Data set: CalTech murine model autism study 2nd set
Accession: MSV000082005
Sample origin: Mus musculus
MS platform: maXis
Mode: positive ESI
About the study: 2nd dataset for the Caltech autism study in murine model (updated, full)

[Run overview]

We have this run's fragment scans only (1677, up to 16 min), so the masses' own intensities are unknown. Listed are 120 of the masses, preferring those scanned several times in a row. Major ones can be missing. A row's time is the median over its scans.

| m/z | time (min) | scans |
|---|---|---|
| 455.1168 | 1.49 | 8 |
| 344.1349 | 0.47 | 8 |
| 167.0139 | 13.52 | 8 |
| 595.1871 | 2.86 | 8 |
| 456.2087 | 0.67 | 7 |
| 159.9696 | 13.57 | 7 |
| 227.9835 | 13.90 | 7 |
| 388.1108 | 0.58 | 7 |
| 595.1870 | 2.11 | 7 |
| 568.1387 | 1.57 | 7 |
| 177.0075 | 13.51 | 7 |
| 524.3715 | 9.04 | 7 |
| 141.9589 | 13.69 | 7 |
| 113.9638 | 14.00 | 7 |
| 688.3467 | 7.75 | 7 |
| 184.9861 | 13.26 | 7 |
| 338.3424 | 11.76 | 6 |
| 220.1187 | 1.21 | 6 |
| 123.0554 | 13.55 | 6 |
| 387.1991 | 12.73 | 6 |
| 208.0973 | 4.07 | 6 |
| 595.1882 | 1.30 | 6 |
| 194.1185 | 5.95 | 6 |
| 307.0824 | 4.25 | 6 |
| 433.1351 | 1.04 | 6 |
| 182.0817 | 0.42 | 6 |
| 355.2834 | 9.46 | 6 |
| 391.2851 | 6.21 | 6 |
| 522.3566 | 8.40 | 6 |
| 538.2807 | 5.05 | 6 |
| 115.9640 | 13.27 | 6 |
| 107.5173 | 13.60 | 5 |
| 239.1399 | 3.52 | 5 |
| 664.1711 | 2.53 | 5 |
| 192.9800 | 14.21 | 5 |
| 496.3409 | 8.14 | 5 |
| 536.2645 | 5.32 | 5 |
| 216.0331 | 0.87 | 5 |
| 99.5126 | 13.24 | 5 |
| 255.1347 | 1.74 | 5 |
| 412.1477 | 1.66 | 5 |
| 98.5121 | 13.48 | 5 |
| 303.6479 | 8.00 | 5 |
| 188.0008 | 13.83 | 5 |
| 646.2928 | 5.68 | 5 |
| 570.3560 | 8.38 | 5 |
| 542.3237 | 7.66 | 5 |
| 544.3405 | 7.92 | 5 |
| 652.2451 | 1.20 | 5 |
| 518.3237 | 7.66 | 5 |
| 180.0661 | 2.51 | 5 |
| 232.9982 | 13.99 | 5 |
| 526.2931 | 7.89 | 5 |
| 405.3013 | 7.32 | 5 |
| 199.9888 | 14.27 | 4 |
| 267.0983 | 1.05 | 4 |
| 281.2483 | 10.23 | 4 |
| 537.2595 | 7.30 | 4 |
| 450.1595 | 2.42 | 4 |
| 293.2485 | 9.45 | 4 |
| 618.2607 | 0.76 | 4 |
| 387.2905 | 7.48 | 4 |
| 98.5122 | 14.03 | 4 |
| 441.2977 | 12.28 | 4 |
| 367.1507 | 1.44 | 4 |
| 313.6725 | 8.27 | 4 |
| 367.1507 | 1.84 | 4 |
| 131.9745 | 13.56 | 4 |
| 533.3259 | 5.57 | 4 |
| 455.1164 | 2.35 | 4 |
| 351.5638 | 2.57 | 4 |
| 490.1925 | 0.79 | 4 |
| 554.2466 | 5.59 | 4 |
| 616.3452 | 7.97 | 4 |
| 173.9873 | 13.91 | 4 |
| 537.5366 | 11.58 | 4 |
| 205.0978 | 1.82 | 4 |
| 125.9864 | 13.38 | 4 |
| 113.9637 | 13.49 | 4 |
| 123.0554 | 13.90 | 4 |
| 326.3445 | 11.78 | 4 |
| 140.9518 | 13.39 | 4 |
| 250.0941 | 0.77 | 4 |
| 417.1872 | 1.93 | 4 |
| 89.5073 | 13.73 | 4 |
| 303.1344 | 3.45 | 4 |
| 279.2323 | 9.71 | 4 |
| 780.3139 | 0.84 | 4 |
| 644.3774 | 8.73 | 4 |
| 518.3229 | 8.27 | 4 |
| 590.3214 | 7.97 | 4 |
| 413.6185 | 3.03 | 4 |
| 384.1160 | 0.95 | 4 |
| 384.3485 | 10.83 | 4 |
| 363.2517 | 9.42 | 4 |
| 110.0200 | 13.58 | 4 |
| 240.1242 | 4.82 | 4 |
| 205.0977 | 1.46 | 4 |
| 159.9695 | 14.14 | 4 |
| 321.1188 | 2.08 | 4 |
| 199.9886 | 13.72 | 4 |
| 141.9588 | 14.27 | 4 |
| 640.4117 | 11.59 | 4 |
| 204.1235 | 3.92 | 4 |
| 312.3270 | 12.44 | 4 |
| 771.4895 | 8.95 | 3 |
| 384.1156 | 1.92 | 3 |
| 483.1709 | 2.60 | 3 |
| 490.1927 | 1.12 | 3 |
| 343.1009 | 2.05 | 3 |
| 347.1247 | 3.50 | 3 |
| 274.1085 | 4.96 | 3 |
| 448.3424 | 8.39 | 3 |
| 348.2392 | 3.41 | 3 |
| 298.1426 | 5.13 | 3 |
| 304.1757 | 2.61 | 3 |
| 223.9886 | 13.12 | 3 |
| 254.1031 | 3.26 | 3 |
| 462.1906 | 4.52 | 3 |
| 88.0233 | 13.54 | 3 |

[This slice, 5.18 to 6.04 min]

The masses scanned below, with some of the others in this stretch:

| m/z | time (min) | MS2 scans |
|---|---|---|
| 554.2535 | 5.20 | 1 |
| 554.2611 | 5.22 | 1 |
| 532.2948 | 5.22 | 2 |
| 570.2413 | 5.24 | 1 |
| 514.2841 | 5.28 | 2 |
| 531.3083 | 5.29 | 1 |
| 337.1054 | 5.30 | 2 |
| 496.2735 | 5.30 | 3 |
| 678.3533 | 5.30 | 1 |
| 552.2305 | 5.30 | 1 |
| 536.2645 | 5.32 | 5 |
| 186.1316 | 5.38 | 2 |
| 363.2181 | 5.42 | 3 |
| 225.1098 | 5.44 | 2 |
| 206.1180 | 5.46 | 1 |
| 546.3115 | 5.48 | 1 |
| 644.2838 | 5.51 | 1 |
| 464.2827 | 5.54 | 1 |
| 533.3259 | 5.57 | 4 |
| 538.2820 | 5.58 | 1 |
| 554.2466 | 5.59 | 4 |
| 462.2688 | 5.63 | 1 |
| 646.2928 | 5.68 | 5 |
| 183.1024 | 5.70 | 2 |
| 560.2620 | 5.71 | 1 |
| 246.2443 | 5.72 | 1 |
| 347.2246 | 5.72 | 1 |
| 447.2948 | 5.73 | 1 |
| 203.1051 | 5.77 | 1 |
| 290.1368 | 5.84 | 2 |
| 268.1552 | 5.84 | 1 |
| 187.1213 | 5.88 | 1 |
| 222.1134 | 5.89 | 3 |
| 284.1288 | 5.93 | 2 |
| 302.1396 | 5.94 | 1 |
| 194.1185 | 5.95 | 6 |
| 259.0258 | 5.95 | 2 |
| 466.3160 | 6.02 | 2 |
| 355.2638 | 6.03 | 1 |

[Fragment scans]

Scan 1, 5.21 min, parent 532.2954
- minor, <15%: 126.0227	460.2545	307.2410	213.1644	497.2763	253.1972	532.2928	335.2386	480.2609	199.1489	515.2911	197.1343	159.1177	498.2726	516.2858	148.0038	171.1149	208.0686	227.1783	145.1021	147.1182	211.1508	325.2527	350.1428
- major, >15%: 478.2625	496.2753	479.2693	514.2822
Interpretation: Tentatively CC(CC(O)C(=O)NCCS(=O)(=O)O)C1CCC2C3C(O)CC4CC(O)CCC4(C)C3CC(O)C12C or a related isomer (C26H45NO8S, [M+H]+).
Possible structures for C26H45NO8S [M+H]+ (probability):
- CC(CC(O)C(=O)NCCS(=O)(=O)O)C1CCC2C3C(O)CC4CC(O)CCC4(C)C3CC(O)C12C, p=0.20
- CC(CC(O)C(=O)NCCS(=O)(=O)O)C1CC(O)C2C3C(O)CC4CC(O)CCC4(C)C3CCC12C, p=0.03
- other, p=0.77
Peak assignments:
- 532.2928: C26H46NO8S+ (precursor)
- 514.2822: C26H44NO7S+
- 496.2753: C26H42NO6S+
- 480.2609: C22H42NO8S+
- 479.2693: C23H43O8S+
- 478.2625: C26H40NO5S+
- 460.2545: C26H38NO4S+
- 307.2410: C23H31+
- 253.1972: C16H29S+
- 213.1644: C16H21+
- 199.1489: C15H19+
- 159.1177: C12H15+
- 126.0227: C2H8NO3S+

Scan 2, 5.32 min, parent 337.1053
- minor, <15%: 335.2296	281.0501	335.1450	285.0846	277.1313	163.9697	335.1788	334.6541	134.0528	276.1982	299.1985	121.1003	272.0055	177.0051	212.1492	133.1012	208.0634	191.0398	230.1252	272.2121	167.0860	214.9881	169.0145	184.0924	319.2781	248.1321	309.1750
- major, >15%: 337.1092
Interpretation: Precursor loses C5H7NO3 to 208.0634. By mass alone: 133.1012 C10H13+.

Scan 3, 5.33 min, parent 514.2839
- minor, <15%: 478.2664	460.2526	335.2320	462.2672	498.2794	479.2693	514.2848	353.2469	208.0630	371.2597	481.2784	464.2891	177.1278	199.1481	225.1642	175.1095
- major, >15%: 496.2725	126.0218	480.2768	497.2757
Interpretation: Appears at about the same time as scan 1, and the two masses fit one molecule, C26H45NO8S, as [M+H]+ there and [M+H-H2O]+ here. So this ion is probably C26H44NO7S+.
Possible structures for C26H43NO7S [M+H]+ (probability):
- CC(CCC(=O)NCCS(=O)(=O)O)C1CCC2C3C(=O)C(O)C4CC(O)CCC4(C)C3CCC12C (in silico), p=0.11
- 7-oxo-taurodeoxycholate, CC(CCC(=O)NCCS(=O)(=O)O)C1CCC2C3C(=O)CC4CC(O)CCC4(C)C3CC(O)C12C, p=0.09
- other, p=0.80
Peak assignments:
- 514.2848: C26H44NO7S+ (precursor)
- 496.2725: C26H42NO6S+
- 460.2526: C26H38NO4S+
- 353.2469: C24H33O2+
- 208.0630: C7H14NO4S+
- 177.1278: C12H17O+
- 126.0218: C2H8NO3S+

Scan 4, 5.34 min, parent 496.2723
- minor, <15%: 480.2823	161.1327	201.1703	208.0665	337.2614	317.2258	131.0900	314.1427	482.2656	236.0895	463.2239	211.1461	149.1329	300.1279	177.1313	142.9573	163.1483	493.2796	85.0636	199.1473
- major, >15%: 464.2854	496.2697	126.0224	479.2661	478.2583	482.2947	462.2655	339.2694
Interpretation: Appears at about the same time as scan 1, and the two masses fit one molecule, C26H45NO8S, as [M+H]+ there and [M+H-2H2O]+ here. So this ion is probably C26H42NO6S+.

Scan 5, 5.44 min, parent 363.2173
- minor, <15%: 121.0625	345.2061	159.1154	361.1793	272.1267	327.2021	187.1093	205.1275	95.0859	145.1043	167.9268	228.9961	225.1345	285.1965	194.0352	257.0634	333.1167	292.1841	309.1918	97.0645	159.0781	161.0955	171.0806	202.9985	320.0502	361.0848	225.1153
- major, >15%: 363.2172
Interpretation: C21H31O5+; most likely C21H30O5 as [M+H]+. No structure assigned.

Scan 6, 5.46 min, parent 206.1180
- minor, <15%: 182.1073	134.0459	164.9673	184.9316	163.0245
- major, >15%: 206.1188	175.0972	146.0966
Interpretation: Ion formula probably C12H16NO2+. This scan alone may not settle the call.

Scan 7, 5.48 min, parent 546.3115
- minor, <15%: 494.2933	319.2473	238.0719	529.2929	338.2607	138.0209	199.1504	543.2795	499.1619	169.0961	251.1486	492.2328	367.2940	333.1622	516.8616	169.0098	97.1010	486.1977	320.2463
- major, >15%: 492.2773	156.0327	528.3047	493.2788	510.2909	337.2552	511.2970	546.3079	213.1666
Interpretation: Tentatively CC(CCC(=O)NC(CO)CS(=O)(=O)O)C1CCC2C3C(O)CC4CC(O)CCC4(C)C3CC(O)C12C or a related isomer (C27H47NO8S, [M+H]+).
Possible structures for C27H47NO8S [M+H]+ (probability):
- CC(CCC(=O)NC(CO)CS(=O)(=O)O)C1CCC2C3C(O)CC4CC(O)CCC4(C)C3CC(O)C12C, p=0.43
- CC(CCC(=O)NCC(O)CS(=O)(=O)O)C1CCC2C3C(O)CC4CC(O)CCC4(C)C3CC(O)C12C (in silico), p=0.06
- other, p=0.51
Peak assignments:
- 546.3079: C27H48NO8S+ (precursor)
- 511.2970: C27H45NO6S+•
- 510.2909: C27H44NO6S+
- 492.2773: C27H42NO5S+
- 251.1486: C11H23O6+
- 238.0719: C11H12NO5+
- 213.1666: C13H25S+
- 199.1504: C12H23S+
- 156.0327: C3H10NO4S+
- 97.1010: C7H13+

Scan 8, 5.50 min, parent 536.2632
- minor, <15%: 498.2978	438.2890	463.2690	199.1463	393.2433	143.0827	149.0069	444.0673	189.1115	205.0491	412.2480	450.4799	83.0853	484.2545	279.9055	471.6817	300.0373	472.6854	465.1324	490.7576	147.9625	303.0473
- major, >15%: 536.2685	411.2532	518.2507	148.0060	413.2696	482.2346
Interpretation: Ion formula probably C26H43NNaO7S+. This scan alone may not settle the call.

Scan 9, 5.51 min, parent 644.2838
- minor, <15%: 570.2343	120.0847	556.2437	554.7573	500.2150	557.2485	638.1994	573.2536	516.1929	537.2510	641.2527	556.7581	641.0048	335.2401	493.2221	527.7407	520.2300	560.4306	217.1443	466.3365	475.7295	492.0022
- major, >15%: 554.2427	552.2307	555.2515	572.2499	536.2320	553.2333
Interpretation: Unassigned.

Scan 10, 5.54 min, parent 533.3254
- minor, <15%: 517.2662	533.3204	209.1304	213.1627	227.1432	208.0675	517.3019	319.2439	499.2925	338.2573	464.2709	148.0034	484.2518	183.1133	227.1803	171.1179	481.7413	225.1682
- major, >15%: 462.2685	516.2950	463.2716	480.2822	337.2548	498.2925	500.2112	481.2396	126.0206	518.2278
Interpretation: Likely Taurocholic acid, CC(CCC(=O)NCCS(=O)(=O)O)C1CCC2C3C(O)CC4CC(O)CCC4(C)C3CC(O)C12C or a close isomer (C26H45NO7S, [M+NH4]+).
Possible structures for C26H45NO7S [M+NH4]+ (probability):
- Taurocholic acid, CC(CCC(=O)NCCS(=O)(=O)O)C1CCC2C3C(O)CC4CC(O)CCC4(C)C3CC(O)C12C, p=0.31
- CC(CCC(=O)NCCS(=O)(=O)O)C1CCC2C3(O)CCC4CC(O)CCC4(C)C3CC(O)C12C, p=0.09
- CC(CCC(=O)NCCS(=O)(=O)O)C1CCC2C3C(O)CC4CC(O)CCC4(C)C3(O)CCC12C, p=0.05
- CC1CC(O)CC2CC(O)C3C(CC(O)C4(C)C(C(C)CCC(=O)NCCS(=O)(=O)O)CCC34)C12, p=0.05
- CC(CCC(=O)NCCS(=O)(=O)O)C1C(O)CC2C3C(O)CC4CC(O)CCC4(C)C3CCC21C, p=0.04
- other, p=0.46
Peak assignments:
- 533.3204: C26H49N2O7S+ (precursor)
- 462.2685: C26H40NO4S+
- 227.1803: C17H23+
- 227.1432: C16H19O+
- 225.1682: C14H25S+
- 213.1627: C16H21+
- 183.1133: C9H15N2O2+
- 171.1179: C13H15+

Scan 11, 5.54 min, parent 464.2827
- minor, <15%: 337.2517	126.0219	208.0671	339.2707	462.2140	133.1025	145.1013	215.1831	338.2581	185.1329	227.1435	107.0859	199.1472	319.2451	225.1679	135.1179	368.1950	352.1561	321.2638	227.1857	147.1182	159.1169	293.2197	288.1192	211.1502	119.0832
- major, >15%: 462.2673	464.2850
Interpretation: Ion formula probably C26H42NO4S+.

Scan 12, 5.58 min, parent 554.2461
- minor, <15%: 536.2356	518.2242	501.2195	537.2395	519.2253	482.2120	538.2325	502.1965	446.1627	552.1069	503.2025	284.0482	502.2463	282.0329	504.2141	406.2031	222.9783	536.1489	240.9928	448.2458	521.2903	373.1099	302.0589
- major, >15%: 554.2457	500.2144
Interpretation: Precursor loses H2O to 536.2356, 2 H2O to 518.2242, 3 H2O to 500.2144. Candidate ion formulas, none certain: C33H33FN3O4+ 0.09.

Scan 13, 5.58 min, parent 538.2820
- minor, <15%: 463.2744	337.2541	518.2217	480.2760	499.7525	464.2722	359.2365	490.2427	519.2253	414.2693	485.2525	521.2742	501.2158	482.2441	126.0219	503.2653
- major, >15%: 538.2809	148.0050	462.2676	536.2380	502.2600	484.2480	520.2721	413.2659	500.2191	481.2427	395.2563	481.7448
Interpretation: Appears at about the same time as scan 10, and the two masses fit one molecule, C26H45NO7S, as [M+NH4]+ there and [M+Na]+ here. Likely Taurocholic acid, CC(CCC(=O)NCCS(=O)(=O)O)C1CCC2C3C(O)CC4CC(O)CCC4(C)C3CC(O)C12C or a close isomer (C26H45NO7S, [M+Na]+). Class: Steroids and steroid derivatives.
Peak assignments:
- 538.2809: C26H45NNaO7S+ (precursor)
- 520.2721: C26H43NNaO6S+
- 463.2744: C23H43O7S+
- 413.2659: C24H38NaO4+
- 148.0050: C2H7NNaO3S+
- 126.0219: C2H8NO3S+

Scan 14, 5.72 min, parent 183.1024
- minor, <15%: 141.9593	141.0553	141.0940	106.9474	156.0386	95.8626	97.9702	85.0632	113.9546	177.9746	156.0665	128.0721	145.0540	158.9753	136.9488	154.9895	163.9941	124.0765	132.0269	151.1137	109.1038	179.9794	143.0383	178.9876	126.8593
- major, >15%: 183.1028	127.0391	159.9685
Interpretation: C10H15O3+; most likely C10H14O3 as [M+H]+. No structure assigned.
Peak assignments:
- 183.1028: C10H15O3+ (precursor)
- 141.0553: C7H9O3+
- 127.0391: C6H7O3+

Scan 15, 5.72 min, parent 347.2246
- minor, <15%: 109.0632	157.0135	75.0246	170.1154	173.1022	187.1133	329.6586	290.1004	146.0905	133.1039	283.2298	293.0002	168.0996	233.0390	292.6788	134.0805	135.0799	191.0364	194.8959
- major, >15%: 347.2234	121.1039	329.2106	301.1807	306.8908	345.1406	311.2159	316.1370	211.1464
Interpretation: Ion formula probably C21H31O4+. This scan alone may not settle the call. Some main peaks are unassigned, so the spectrum may be mixed.

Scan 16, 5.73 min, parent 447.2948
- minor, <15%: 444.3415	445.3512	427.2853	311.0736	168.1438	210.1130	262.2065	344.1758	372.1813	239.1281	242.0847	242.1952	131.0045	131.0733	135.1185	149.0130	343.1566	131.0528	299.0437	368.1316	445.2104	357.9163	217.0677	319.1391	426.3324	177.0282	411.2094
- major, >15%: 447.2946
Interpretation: Ion formula probably C21H44NaO8+. This ion alone may not settle the call.

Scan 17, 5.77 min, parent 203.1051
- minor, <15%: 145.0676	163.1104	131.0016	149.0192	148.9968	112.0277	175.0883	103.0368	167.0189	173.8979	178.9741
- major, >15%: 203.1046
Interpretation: Ion formula C11H16NaO2+; adduct and structure open. This ion alone may not settle the call.

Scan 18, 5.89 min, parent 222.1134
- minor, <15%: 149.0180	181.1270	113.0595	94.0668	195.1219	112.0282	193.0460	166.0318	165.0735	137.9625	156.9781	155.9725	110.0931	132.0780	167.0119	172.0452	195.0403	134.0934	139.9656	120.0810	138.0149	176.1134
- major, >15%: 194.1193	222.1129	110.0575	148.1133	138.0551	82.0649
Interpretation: C12H16NO3+; most likely C12H15NO3 as [M+H]+. No structure assigned.

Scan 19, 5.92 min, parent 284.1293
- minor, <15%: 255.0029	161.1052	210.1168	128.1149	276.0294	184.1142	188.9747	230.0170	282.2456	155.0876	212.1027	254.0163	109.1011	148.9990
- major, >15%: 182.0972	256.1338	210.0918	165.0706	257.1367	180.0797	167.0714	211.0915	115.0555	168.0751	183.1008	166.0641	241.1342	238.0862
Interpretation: C17H18NO3+; most likely C17H17NO3 as [M+H]+. No structure assigned.
Peak assignments:
- 256.1338: C16H18NO2+
- 238.0862: C15H12NO2+
- 210.0918: C14H12NO+
- 182.0972: C13H12N+
- 167.0714: C9H11O3+
- 165.0706: C13H9+
- 109.1011: C8H13+

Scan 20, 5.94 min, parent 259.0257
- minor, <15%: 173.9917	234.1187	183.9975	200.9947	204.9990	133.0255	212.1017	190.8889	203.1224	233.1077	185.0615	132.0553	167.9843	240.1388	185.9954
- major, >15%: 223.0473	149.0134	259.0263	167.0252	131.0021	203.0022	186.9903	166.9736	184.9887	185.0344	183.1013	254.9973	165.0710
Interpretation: Probably not a sample metabolite as such: iron adduct ion, FeC9H15O5+. This scan alone may not settle the call.

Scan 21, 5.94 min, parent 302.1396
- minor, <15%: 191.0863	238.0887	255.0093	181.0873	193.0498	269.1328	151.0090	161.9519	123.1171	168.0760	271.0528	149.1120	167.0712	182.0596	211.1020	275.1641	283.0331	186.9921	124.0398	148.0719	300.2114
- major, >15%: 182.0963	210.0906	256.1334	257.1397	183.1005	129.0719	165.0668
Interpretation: Ion formula probably C17H20NO4+.
Peak assignments:
- 257.1397: C16H19NO2+•
- 256.1334: C16H18NO2+
- 210.0906: C14H12NO+
- 193.0498: C10H9O4+
- 191.0863: C15H11+
- 182.0963: C13H12N+
- 182.0596: C12H8NO+
- 181.0873: C10H13O3+
- 167.0712: C9H11O3+
- 124.0398: C6H6NO2+
- 123.1171: C9H15+

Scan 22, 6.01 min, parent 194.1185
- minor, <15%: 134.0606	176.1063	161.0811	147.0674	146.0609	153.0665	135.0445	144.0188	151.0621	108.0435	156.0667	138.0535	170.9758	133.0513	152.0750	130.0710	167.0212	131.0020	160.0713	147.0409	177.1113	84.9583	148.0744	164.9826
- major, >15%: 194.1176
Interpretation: C11H16NO2+; most likely C11H15NO2 as [M+H]+. No structure assigned. This scan alone may not settle the call.
Peak assignments:
- 194.1176: C11H16NO2+ (precursor)
- 176.1063: C11H14NO+
- 151.0621: C8H9NO2+•
- 147.0674: C9H9NO+•
- 146.0609: C9H8NO+
- 135.0445: C8H7O2+
- 134.0606: C8H8NO+
- 133.0513: C8H7NO+•
- 108.0435: C6H6NO+

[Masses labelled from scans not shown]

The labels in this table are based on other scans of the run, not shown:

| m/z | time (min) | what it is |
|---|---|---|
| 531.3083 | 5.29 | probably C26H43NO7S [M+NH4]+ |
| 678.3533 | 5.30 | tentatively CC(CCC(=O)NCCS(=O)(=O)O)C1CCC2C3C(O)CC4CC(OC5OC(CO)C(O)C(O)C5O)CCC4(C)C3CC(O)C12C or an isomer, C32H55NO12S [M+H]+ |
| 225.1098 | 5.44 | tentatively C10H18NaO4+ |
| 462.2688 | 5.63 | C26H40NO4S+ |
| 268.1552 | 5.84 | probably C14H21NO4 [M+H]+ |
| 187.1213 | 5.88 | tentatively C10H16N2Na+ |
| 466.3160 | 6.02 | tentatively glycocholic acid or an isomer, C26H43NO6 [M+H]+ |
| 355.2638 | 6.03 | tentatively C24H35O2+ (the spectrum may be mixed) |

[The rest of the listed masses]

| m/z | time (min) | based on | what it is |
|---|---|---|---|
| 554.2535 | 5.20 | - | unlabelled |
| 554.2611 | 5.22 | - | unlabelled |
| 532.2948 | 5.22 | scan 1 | tentatively CC(CC(O)C(=O)NCCS(=O)(=O)O)C1CCC2C3C(O)CC4CC(O)CCC4(C)C3CC(O)C12C or an isomer, C26H45NO8S [M+H]+ |
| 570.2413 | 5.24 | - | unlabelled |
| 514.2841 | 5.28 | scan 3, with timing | probably [M+H-H2O]+ of the molecule that gives 532.2948 (C26H45NO8S) |
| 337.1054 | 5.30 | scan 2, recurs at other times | unlabelled (perhaps background, or a peak's tail) |
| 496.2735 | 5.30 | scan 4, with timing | probably [M+H-2H2O]+ of the molecule that gives 532.2948 (C26H45NO8S) |
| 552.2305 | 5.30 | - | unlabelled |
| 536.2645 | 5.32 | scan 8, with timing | probably [M+Na]+ of the molecule that gives 531.3083 (C26H43NO7S) |
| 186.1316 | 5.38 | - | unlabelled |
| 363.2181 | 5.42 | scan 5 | probably C21H30O5 [M+H]+ |
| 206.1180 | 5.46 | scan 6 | tentatively C12H16NO2+ |
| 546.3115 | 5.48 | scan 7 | tentatively CC(CCC(=O)NC(CO)CS(=O)(=O)O)C1CCC2C3C(O)CC4CC(O)CCC4(C)C3CC(O)C12C or an isomer, C27H47NO8S [M+H]+ |
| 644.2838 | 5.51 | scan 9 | unlabelled |
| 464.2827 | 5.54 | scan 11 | tentatively C26H42NO4S+ |
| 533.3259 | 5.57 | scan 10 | likely Taurocholic acid or an isomer, C26H45NO7S [M+NH4]+ |
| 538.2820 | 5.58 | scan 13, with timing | probably [M+Na]+ of the molecule that gives 533.3259 (likely Taurocholic acid or an isomer) |
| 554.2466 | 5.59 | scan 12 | unlabelled |
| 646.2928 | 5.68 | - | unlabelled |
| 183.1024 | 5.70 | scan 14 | probably C10H14O3 [M+H]+ |
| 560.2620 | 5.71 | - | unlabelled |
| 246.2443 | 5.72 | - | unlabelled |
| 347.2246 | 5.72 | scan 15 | tentatively C21H31O4+ (the spectrum may be mixed) |
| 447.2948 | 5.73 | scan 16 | tentatively C21H44NaO8+ |
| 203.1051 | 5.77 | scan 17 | probably C11H16NaO2+ |
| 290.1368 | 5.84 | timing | probably [M+Na]+ of the molecule that gives 268.1552 (C14H21NO4) |
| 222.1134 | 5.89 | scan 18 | probably C12H15NO3 [M+H]+ |
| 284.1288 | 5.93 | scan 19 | probably C17H17NO3 [M+H]+ |
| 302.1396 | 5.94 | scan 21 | tentatively C17H20NO4+ |
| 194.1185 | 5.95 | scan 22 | probably C11H15NO2 [M+H]+ |
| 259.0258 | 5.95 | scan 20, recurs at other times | probably an iron adduct ion (perhaps background, or a peak's tail) |

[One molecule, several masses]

- At 5.22 min, 3 masses probably come from one molecule, tentatively CC(CC(O)C(=O)NCCS(=O)(=O)O)C1CCC2C3C(O)CC4CC(O)CCC4(C)C3CC(O)C12C or an isomer (C26H45NO8S): 532.2948 [M+H]+, 514.2841 [M+H-H2O]+ and 496.2735 [M+H-2H2O]+.
- At 5.29 min, 2 masses probably come from one molecule, C26H43NO7S: 531.3083 [M+NH4]+ and 536.2645 [M+Na]+.
- At 5.57 min, 2 masses probably come from one molecule, likely Taurocholic acid or an isomer (C26H45NO7S): 533.3259 [M+NH4]+ and 538.2820 [M+Na]+.
- At 5.84 min, 2 masses probably come from one molecule, C14H21NO4: 268.1552 [M+H]+ and 290.1368 [M+Na]+.